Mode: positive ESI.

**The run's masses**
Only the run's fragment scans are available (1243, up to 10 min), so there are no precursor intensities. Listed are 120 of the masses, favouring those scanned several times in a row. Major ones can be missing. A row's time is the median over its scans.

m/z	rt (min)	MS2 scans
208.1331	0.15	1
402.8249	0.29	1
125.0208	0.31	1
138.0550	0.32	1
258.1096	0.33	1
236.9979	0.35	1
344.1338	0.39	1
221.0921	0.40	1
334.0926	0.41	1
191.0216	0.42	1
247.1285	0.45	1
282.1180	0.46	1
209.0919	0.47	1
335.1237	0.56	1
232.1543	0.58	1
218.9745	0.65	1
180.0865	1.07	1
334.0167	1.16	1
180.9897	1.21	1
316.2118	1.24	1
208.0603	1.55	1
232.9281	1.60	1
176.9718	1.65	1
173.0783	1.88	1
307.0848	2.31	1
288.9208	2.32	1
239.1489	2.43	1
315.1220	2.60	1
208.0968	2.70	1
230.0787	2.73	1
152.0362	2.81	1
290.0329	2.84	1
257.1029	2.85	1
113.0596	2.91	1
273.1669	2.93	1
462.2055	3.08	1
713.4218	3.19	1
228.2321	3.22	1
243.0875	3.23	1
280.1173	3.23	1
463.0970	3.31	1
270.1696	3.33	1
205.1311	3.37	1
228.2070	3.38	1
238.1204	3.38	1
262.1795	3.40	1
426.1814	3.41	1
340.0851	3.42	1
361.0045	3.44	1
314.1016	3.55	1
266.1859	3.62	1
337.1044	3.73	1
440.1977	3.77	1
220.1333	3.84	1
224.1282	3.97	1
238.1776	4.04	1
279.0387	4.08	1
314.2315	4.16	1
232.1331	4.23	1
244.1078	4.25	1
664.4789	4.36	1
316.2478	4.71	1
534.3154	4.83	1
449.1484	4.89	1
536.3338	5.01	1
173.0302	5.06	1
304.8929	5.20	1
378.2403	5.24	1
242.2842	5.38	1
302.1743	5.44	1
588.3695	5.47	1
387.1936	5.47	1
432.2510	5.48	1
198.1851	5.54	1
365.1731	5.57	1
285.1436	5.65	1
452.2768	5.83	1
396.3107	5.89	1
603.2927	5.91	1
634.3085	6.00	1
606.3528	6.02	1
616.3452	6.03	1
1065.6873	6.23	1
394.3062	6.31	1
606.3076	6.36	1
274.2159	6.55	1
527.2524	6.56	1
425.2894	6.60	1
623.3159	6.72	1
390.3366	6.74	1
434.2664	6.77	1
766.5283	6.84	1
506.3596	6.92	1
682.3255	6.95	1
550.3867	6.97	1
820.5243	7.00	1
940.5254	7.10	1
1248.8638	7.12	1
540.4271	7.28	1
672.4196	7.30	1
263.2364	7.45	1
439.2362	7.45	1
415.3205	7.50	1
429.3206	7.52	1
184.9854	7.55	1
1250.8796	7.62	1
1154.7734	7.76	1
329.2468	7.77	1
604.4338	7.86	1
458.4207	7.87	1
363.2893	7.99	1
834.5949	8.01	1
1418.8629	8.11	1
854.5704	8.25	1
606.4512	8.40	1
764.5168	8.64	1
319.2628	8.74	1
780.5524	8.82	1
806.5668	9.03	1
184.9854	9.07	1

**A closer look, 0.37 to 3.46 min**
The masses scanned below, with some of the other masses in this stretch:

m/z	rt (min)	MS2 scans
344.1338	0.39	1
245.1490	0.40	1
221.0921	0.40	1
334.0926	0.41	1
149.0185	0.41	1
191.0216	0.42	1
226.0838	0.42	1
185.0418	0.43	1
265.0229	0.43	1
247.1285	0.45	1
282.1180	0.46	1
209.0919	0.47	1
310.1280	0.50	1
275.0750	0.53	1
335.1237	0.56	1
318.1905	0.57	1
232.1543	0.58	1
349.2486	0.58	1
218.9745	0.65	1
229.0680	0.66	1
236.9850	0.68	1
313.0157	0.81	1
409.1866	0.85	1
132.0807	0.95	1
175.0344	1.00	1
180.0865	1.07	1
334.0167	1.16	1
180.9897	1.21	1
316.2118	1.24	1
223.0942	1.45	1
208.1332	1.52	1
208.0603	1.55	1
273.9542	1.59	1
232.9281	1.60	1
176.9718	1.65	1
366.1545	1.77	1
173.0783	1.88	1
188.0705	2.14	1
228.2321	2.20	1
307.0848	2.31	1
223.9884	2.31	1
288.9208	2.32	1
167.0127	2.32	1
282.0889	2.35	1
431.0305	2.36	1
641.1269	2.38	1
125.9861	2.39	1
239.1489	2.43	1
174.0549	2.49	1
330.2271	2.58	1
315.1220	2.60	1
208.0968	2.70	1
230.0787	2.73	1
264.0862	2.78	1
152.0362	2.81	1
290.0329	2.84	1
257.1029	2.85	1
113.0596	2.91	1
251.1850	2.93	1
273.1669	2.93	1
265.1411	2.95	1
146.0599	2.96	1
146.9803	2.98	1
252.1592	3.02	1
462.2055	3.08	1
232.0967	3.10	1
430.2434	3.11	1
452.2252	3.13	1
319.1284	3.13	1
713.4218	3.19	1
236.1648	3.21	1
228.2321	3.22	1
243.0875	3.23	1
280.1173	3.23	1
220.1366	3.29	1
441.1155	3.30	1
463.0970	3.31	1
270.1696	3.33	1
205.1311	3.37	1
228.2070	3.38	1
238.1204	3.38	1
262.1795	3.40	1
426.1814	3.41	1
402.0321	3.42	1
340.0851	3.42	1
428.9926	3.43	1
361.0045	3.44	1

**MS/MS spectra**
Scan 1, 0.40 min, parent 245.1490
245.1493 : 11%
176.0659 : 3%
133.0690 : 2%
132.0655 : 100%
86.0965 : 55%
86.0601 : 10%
[M+H]+ of C11H20N2O4; probably CC(C)CC(N)C(=O)N1CC(O)CC1C(=O)O or a near isomer. Confidence 0.70.
Annotated peaks:
245.1493 = C11H21N2O4+ (precursor)
132.0655 = C5H10NO3+ loss of C6H11NO
86.0965 = C5H12N+ loss of C6H9NO4
86.0601 = C4H8NO+ loss of C7H13NO3

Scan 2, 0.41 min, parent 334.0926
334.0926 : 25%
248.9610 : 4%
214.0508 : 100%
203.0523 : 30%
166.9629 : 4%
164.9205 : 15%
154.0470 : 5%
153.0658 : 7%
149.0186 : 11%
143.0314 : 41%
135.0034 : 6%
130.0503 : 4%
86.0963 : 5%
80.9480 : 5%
Ion C11H21NNaO7S+, likely [M+Na]+ of C11H21NO7S; structure open. Confidence 0.89. Class: Carboxylic acids and derivatives.
Candidates for C11H21NO7S [M+Na]+, with the chance of each:
CSCCC(NC(C=O)C(O)C(O)C(O)CO)C(=O)O (in silico): 12%
not listed: 88%
Annotated peaks:
334.0926 = C11H21NNaO7S+ (precursor)
214.0508 = C7H13NNaO3S+ loss of C4H8O4
203.0523 = C6H12NaO6+ loss of C5H9NOS
154.0470 = C5H9NNaO3+ loss of C6H12O4S
143.0314 = C4H8NaO4+ loss of C7H13NO3S
130.0503 = C5H8NO3+
86.0963 = C5H12N+

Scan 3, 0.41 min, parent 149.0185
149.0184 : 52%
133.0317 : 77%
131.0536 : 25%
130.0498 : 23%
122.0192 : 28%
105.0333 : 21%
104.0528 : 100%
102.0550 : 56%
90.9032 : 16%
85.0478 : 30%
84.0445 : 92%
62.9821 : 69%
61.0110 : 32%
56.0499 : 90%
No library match. No confident formula.

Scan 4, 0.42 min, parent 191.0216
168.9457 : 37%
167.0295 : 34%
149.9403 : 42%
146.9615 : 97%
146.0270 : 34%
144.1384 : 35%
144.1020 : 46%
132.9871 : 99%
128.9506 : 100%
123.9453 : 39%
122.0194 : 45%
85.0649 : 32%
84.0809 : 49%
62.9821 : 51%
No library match. No confident formula.

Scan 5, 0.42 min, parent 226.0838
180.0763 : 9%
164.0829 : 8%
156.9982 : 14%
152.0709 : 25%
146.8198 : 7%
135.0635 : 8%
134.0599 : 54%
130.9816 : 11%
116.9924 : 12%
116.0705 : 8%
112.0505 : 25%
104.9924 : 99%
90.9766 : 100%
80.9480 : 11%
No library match. No confident formula. Low-mass fragments fit 152.0709 C8H10NO2+, 116.0705 C5H10NO2+, 112.0505 C4H6N3O+.

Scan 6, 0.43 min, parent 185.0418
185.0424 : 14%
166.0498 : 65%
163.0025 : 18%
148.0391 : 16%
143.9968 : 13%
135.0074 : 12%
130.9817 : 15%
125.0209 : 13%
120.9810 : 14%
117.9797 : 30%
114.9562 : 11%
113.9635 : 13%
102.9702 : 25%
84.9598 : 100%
The ion is C6H10NaO5+. Another ion of the same compound would help confirm this. Much of the strong signal is not assigned to this ion.

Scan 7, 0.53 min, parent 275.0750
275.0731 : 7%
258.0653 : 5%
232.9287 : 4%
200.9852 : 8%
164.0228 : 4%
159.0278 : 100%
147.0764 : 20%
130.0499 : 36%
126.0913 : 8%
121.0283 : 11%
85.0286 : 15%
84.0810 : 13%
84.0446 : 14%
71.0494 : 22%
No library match. No confident formula. Low-mass fragments fit 130.0499 C5H8NO3+, 85.0286 C4H5O2+, 84.0810 C5H10N+, 84.0446 C4H6NO+, 71.0494 C4H7O+.

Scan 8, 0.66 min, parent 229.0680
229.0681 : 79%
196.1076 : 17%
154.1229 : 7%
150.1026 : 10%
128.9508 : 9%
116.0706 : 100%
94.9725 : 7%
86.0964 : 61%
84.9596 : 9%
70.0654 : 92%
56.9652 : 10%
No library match. No confident formula. Low-mass fragments fit 70.0654 C4H8N+. Commonly read as 70.0654 (proline immonium), though other structures fit.

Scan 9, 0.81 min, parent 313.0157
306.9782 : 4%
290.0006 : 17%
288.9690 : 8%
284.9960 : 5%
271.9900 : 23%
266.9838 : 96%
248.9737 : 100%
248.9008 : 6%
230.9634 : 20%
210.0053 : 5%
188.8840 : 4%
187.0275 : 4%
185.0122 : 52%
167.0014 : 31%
Likely metal adduct ion. Confidence 0.55.

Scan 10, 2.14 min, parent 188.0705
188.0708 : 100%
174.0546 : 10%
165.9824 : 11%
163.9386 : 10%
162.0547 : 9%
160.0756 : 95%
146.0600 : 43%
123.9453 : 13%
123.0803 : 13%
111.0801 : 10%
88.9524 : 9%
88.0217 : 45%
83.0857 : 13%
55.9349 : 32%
The ion is C11H10NO2+. A better scan would help confirm this. Confidence 0.96.
Annotated peaks:
188.0708 = C11H10NO2+ (precursor)
174.0546 = C10H8NO2+ loss of CH2
162.0547 = C9H8NO2+ loss of C2H2
160.0756 = C10H10NO+ loss of CO
146.0600 = C9H8NO+ loss of C2H2O

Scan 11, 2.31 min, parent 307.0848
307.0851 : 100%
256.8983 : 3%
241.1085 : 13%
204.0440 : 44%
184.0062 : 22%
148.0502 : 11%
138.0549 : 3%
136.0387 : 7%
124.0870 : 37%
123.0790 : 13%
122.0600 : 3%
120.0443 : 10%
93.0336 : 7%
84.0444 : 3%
[M+H]+ of C13H14N4O3S, probably Cc1cc(C)nc(NS(=O)(=O)c2ccc(NC=O)cc2)n1. Confidence 0.73.
Candidates for C13H14N4O3S [M+H]+, with the chance of each:
Cc1cc(C)nc(NS(=O)(=O)c2ccc(NC=O)cc2)n1: 73%
not listed: 27%
Annotated peaks:
307.0851 = C13H15N4O3S+ (precursor)
241.1085 = C13H13N4O+ loss of H2O2S
204.0440 = C6H10N3O3S+ loss of C7H5N
184.0062 = C7H6NO3S+ (piece *S(=O)(=O)c1ccc(NC=O)cc1)
148.0502 = C7H6N3O+ loss of C6H9NO2S
138.0549 = C7H8NO2+ loss of C6H7N3OS
136.0387 = C7H6NO2+ loss of C6H9N3OS
124.0870 = C6H10N3+ (piece *Nc1nc(C)cc(C)n1)
123.0790 = C6H9N3+•
122.0600 = C7H8NO+ (piece *c1ccc(NC=O)cc1)
120.0443 = C7H6NO+ (piece *c1ccc(NC=O)cc1)
93.0336 = C6H5O+
84.0444 = C4H6NO+

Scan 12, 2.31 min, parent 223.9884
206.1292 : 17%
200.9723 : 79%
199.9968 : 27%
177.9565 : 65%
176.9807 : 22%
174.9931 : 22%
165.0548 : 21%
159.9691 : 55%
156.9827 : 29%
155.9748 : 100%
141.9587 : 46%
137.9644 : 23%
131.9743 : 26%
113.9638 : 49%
Likely inorganic or metal-containing ion. Confidence 0.80.

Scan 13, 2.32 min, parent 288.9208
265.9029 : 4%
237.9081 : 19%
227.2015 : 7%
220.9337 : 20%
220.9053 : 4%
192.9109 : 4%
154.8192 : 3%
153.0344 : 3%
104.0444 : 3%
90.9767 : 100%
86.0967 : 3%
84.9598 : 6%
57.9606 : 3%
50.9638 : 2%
Likely inorganic or metal-containing ion. Confidence 0.80.

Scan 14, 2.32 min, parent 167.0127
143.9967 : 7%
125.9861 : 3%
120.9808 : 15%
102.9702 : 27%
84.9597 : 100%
Likely inorganic or metal-containing ion. Confidence 0.80.

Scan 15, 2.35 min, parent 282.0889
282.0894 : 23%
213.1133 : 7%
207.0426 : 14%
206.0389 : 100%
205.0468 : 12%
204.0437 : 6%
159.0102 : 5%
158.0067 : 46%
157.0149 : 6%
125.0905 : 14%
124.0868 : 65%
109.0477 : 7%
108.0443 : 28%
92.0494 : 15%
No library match. No confident formula. Low-mass fragments fit 124.0868 C6H10N3+, 108.0443 C6H6NO+, 92.0494 C6H6N+.

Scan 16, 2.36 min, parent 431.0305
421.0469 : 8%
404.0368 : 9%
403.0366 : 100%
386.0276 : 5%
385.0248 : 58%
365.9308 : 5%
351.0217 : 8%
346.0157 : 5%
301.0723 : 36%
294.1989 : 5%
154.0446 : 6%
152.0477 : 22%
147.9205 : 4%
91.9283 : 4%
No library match. Ranked ion formulas (unconfirmed): C17H16KN2O7S+ 0.43. Mass differences fit CO to 403.0366, CH2O2 to 385.0248.

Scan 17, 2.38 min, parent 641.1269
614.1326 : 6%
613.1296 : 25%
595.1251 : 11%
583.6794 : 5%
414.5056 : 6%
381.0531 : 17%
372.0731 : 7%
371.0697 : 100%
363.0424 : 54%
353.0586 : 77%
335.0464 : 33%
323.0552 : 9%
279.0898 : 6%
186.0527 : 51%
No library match. Ranked ion formulas (unconfirmed): C29H25N2O15+ 0.08.

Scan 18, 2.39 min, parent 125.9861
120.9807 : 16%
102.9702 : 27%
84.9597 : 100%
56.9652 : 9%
Reads as calcium adduct ion (CaC3H4NO2+). Confidence 0.65.

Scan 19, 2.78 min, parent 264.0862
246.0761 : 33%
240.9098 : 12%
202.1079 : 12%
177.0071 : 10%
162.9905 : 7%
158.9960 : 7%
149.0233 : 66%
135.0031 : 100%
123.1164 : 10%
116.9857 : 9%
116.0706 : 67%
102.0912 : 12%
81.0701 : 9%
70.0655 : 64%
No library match. No confident formula. Mass differences fit H2O to 246.0761. Low-mass fragments fit 116.0706 C5H10NO2+, 81.0701 C6H9+, 70.0655 C4H8N+. Commonly read as 70.0655 (proline immonium), though other structures fit.

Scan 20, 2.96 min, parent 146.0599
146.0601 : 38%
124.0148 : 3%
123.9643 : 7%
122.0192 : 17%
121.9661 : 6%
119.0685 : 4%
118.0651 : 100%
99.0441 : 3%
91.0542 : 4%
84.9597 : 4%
The ion is C9H8NO+. Confidence 1.00.
Annotated peaks:
146.0601 = C9H8NO+ (precursor)
118.0651 = C8H8N+ loss of CO

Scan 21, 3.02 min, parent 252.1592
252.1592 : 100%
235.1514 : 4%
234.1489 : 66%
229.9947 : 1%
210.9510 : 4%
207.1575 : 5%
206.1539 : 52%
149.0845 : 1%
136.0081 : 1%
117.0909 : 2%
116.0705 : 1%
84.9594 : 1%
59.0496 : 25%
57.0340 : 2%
Ion C14H22NO3+, likely [M+H]+ of C14H21NO3; structure open. Confidence 0.90.
Candidates for C14H21NO3 [M+H]+, with the chance of each:
CC(C)CC(NCCc1ccc(O)cc1)C(=O)O: 10%
8-(5-hydroxy-6-methyl-2-pyridinyl)octanoic acid, Cc1nc(CCCCCCCC(=O)O)ccc1O: 6%
2-[(2-hydroxy-2-phenylethyl)amino]-4-methylpentanoic acid, CC(C)CC(NCC(O)c1ccccc1)C(=O)O: 5%
not listed: 79%
Annotated peaks:
252.1592 = C14H22NO3+ (precursor)
234.1489 = C14H20NO2+ loss of H2O
206.1539 = C13H20NO+ loss of CH2O2
59.0496 = C3H7O+ loss of C11H15NO2

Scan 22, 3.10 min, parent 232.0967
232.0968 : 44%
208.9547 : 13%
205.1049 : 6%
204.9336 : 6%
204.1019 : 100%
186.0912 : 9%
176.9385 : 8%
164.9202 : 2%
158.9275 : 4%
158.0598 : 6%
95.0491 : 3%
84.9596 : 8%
Ion formula probably C13H14NO3+. Confidence 0.66.
Annotated peaks:
232.0968 = C13H14NO3+ (precursor)
204.1019 = C12H14NO2+ loss of CO
186.0912 = C12H12NO+ loss of CH2O2
158.0598 = C10H8NO+ loss of C3H6O2

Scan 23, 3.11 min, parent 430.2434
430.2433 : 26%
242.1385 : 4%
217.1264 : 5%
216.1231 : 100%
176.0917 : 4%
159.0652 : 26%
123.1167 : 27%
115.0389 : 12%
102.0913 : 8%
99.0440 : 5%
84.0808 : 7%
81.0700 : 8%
The ion is C21H36NO8+. Confidence 0.99. Class: Carboxylic acids and derivatives.
Annotated peaks:
430.2433 = C21H36NO8+ (precursor)
242.1385 = C12H20NO4+ loss of C9H16O4
216.1231 = C10H18NO4+
176.0917 = C7H14NO4+
159.0652 = C7H11O4+
123.1167 = C9H15+
115.0389 = C5H7O3+
102.0913 = C5H12NO+
99.0440 = C5H7O2+
84.0808 = C5H10N+
81.0700 = C6H9+

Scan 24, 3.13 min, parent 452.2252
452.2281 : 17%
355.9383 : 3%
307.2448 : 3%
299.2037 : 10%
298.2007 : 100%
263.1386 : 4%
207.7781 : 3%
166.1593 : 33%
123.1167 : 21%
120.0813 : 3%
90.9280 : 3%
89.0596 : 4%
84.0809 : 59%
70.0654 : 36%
[M+Na]+ of C21H35NO8; best candidate, uncertain: COC(=O)CCC(=O)OCCN1C(C)(C)CC(OC(=O)CCC(=O)OC)CC1(C)C. Confidence 0.50.
Candidates for C21H35NO8 [M+Na]+, with the chance of each:
COC(=O)CCC(=O)OCCN1C(C)(C)CC(OC(=O)CCC(=O)OC)CC1(C)C: 50%
not listed: 50%
Annotated peaks:
452.2281 = C21H35NNaO8+ (precursor)
298.2007 = C16H28NO4+ loss of C5H7NaO4
166.1593 = C11H20N+
123.1167 = C9H15+
84.0809 = C5H10N+
70.0654 = C4H8N+

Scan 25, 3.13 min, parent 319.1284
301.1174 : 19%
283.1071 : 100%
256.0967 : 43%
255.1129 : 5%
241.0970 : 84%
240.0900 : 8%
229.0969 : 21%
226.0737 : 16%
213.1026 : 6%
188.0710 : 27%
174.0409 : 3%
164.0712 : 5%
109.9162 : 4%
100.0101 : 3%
Ion C16H19N2O5+, likely [M+H]+ of C16H18N2O5; structure open. Confidence 0.97.
Candidates for C16H18N2O5 [M+H]+, with the chance of each:
C=CC1=C(C)C(=O)NC1(O)C=C1NC(=O)C(CCC(=O)O)=C1C: 19%
C=CC1=C(C)C(=O)NC1=CC1(O)NC(=O)C(CCC(=O)O)=C1C: 8%
C=CC1=C(C)C(O)(C=C2NC(=O)C(CCC(=O)O)=C2C)NC1=O: 6%
not listed: 67%
Annotated peaks:
301.1174 = C16H17N2O4+ loss of H2O
283.1071 = C16H15N2O3+ loss of 2 H2O
256.0967 = C15H14NO3+ loss of CH5NO2
255.1129 = C15H15N2O2+ loss of CH2O2 + H2O
241.0970 = C14H13N2O2+ loss of C2H6O3
229.0969 = C13H13N2O2+ loss of C3H6O3
226.0737 = C13H10N2O2+•
213.1026 = C13H13N2O+ loss of C3H6O4
188.0710 = C11H10NO2+ loss of C5H9NO3
164.0712 = C9H10NO2+ loss of C7H9NO3

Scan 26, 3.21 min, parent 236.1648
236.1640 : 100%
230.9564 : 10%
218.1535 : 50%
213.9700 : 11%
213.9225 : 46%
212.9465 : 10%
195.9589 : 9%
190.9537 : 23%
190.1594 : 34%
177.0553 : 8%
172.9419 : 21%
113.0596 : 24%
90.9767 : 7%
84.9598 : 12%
Ion C14H22NO2+, likely [M+H]+ of C14H21NO2; structure open.

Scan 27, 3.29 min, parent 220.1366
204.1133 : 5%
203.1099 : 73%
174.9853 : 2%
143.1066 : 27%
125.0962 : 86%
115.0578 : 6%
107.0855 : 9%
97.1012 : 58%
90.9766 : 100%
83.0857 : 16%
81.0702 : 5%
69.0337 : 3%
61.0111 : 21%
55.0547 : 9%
The ion is C10H22NO2S+. Confidence 0.96. Class: Lactones.
Annotated peaks:
203.1099 = C10H19O2S+ loss of NH3
143.1066 = C8H15O2+ loss of C2H7NS
125.0962 = C8H13O+
115.0578 = C6H11S+ loss of C4H11NO2
107.0855 = C8H11+
97.1012 = C7H13+ loss of C3H9NO2S
83.0857 = C6H11+ loss of C4H11NO2S
81.0702 = C6H9+
61.0111 = C2H5S+ loss of C8H17NO2
55.0547 = C4H7+ loss of C6H15NO2S

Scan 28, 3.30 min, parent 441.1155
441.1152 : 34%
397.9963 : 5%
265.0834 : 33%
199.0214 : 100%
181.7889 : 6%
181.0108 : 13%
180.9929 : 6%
Ion C21H22NaO9+, likely [M+Na]+ of C21H22O9; structure open. Confidence 0.99.
Candidates for C21H22O9 [M+Na]+, with the chance of each:
Equol 4'-O-glucuronide, O=C(O)C1OC(Oc2ccc(C3COc4cc(O)ccc4C3)cc2)C(O)C(O)C1O: 12%
Equol 7-O-glucuronide, O=C(O)C1OC(Oc2ccc3c(c2)OCC(c2ccc(O)cc2)C3)C(O)C(O)C1O: 10%
not listed: 78%
Annotated peaks:
441.1152 = C21H22NaO9+ (precursor)
265.0834 = C15H14NaO3+ loss of C6H8O6
199.0214 = C6H8NaO6+
181.0108 = C6H6NaO5+

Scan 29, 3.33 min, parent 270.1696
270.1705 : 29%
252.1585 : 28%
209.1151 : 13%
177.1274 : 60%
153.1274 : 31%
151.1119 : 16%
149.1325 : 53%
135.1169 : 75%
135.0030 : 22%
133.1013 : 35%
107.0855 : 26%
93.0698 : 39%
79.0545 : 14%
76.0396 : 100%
Ion C14H24NO4+, likely [M+H]+ of C14H23NO4; structure open. Confidence 0.70.
Candidates for C14H23NO4 [M+H]+, with the chance of each:
CCCCCC1C(=O)CCC1CC(=O)NCC(=O)O (in silico): 12%
not listed: 88%
Annotated peaks:
270.1705 = C14H24NO4+ (precursor)
252.1585 = C14H22NO3+ loss of H2O
177.1274 = C12H17O+ loss of C2H7NO3
153.1274 = C10H17O+ loss of C4H7NO3
151.1119 = C10H15O+ loss of C4H9NO3
149.1325 = C11H17+ loss of C3H7NO4
135.1169 = C10H15+ loss of C4H9NO4
133.1013 = C10H13+ loss of C4H11NO4
107.0855 = C8H11+ loss of C6H13NO4
93.0698 = C7H9+ loss of C7H15NO4
79.0545 = C6H7+ loss of C8H17NO4
76.0396 = C2H6NO2+ loss of C12H18O2

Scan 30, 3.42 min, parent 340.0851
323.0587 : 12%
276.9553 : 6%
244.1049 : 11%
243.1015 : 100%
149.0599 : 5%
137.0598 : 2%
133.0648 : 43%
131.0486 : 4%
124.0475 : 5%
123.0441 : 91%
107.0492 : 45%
Ion C15H18NO6S+, likely [M+NH4]+ of C15H14O6S; structure open. Confidence 0.98.
Candidates for C15H14O6S [M+NH4]+, with the chance of each:
O=S(=O)(O)Oc1ccc(C2COc3cc(O)ccc3C2)cc1: 24%
O=S(=O)(O)Oc1cccc(C2COc3cc(O)ccc3C2)c1 (in silico): 3%
O=S(=O)(O)Oc1ccc2c(c1)OCC(c1ccc(O)cc1)C2 (in silico): 3%
not listed: 70%
Annotated peaks:
323.0587 = C15H15O6S+ loss of NH3
243.1015 = C15H15O3+ loss of H3NO3S
149.0599 = C9H9O2+ loss of C6H9NO4S
133.0648 = C9H9O+
131.0486 = C9H7O+
123.0441 = C7H7O2+
107.0492 = C7H7O+

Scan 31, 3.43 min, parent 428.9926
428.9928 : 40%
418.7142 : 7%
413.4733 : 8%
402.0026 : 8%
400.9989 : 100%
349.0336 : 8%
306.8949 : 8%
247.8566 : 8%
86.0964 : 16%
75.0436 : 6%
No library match. No confident formula. Mass differences fit CO to 400.9989. Low-mass fragments fit 86.0964 C5H12N+, 75.0436 C3H7O2+. Commonly read as 86.0964 (leucine or isoleucine immonium), though other structures fit.

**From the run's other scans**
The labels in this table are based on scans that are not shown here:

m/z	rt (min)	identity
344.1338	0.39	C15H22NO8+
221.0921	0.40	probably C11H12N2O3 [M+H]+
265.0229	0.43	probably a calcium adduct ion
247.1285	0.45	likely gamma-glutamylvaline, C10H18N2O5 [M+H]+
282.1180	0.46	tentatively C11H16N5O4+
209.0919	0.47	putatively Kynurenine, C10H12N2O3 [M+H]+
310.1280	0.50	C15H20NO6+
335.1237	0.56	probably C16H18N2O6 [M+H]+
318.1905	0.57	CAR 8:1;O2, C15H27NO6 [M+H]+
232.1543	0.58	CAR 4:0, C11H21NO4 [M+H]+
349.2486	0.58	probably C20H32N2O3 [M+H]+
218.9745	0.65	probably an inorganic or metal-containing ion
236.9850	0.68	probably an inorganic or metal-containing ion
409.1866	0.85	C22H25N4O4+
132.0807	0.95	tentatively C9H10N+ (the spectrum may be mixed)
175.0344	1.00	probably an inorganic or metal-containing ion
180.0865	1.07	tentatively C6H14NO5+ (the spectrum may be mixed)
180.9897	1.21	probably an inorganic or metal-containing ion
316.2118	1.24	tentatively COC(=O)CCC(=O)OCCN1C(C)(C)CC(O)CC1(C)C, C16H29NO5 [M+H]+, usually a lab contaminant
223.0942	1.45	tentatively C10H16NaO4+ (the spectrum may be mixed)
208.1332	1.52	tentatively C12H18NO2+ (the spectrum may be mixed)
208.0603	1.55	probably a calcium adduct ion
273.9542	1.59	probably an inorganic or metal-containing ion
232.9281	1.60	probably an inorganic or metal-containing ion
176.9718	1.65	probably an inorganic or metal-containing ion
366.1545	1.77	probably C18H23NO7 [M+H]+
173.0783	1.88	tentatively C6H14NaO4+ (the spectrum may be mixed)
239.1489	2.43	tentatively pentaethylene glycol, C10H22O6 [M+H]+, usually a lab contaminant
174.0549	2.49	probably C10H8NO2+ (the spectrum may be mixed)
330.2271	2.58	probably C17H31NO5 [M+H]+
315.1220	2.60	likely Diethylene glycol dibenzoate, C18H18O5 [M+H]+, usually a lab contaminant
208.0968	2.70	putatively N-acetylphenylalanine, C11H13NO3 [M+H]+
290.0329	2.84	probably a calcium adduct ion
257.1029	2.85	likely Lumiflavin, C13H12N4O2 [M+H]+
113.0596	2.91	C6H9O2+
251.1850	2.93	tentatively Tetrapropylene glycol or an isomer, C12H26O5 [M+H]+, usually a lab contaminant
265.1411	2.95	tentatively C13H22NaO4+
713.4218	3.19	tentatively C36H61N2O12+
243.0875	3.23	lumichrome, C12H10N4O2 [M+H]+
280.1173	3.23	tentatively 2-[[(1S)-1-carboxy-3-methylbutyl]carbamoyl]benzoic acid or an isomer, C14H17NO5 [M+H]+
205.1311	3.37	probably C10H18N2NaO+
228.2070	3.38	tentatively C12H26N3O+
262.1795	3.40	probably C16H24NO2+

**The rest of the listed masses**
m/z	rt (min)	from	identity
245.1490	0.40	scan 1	likely CC(C)CC(N)C(=O)N1CC(O)CC1C(=O)O or an isomer, C11H20N2O4 [M+H]+
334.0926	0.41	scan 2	probably C11H21NO7S [M+Na]+
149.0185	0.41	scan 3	unlabelled
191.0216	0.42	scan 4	unlabelled
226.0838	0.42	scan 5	unlabelled
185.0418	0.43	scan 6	probably C6H10NaO5+ (the spectrum may be mixed)
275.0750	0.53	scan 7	unlabelled
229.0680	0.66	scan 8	unlabelled
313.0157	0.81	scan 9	probably a metal adduct ion
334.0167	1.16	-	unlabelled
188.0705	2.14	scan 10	probably C11H10NO2+
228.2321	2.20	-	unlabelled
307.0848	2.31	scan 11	likely Cc1cc(C)nc(NS(=O)(=O)c2ccc(NC=O)cc2)n1, C13H14N4O3S [M+H]+
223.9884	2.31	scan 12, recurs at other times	probably an inorganic or metal-containing ion (perhaps background, or a peak's tail)
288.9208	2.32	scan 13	probably an inorganic or metal-containing ion
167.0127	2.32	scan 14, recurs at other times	probably an inorganic or metal-containing ion (perhaps background, or a peak's tail)
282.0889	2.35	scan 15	unlabelled
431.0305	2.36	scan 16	unlabelled
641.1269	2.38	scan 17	unlabelled
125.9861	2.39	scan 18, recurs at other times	probably a calcium adduct ion (perhaps background, or a peak's tail)
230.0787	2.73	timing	probably [M+Na]+ of the molecule that gives 208.0968 (putatively N-acetylphenylalanine)
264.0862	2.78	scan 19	unlabelled
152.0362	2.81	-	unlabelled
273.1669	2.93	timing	probably [M+Na]+ of the molecule that gives 251.1850 (tentatively Tetrapropylene glycol or an isomer), usually a lab contaminant
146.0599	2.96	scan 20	C9H8NO+
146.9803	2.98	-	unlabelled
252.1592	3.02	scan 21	probably C14H21NO3 [M+H]+
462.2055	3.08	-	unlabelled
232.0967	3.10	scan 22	tentatively C13H14NO3+
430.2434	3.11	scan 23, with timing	probably [M+H]+ of the molecule that gives 452.2252 (C21H35NO8), usually a lab contaminant
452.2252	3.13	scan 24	tentatively COC(=O)CCC(=O)OCCN1C(C)(C)CC(OC(=O)CCC(=O)OC)CC1(C)C, C21H35NO8 [M+Na]+, usually a lab contaminant
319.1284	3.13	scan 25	probably C16H18N2O5 [M+H]+
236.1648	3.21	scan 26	probably C14H21NO2 [M+H]+
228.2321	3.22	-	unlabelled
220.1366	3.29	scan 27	C10H22NO2S+
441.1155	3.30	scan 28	probably C21H22O9 [M+Na]+
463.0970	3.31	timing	probably [M+2Na-H]+ of the molecule that gives 441.1155 (C21H22O9)
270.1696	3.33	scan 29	probably C14H23NO4 [M+H]+
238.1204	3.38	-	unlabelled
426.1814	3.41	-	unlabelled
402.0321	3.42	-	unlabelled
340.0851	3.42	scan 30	probably C15H14O6S [M+NH4]+
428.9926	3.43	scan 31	unlabelled
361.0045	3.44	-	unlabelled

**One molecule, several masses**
- At 2.70 min, 2 masses probably come from one molecule, putatively N-acetylphenylalanine (C11H13NO3): 208.0968 [M+H]+ and 230.0787 [M+Na]+.
- At 2.93 min, 2 masses probably come from one molecule, tentatively Tetrapropylene glycol or an isomer (C12H26O5), usually a lab contaminant: 251.1850 [M+H]+ and 273.1669 [M+Na]+.
- At 3.13 min, 2 masses probably come from one molecule, tentatively COC(=O)CCC(=O)OCCN1C(C)(C)CC(OC(=O)CCC(=O)OC)CC1(C)C (C21H35NO8), usually a lab contaminant: 452.2252 [M+Na]+ and 430.2434 [M+H]+.
- At 3.30 min, 2 masses probably come from one molecule, C21H22O9: 441.1155 [M+Na]+ and 463.0970 [M+2Na-H]+.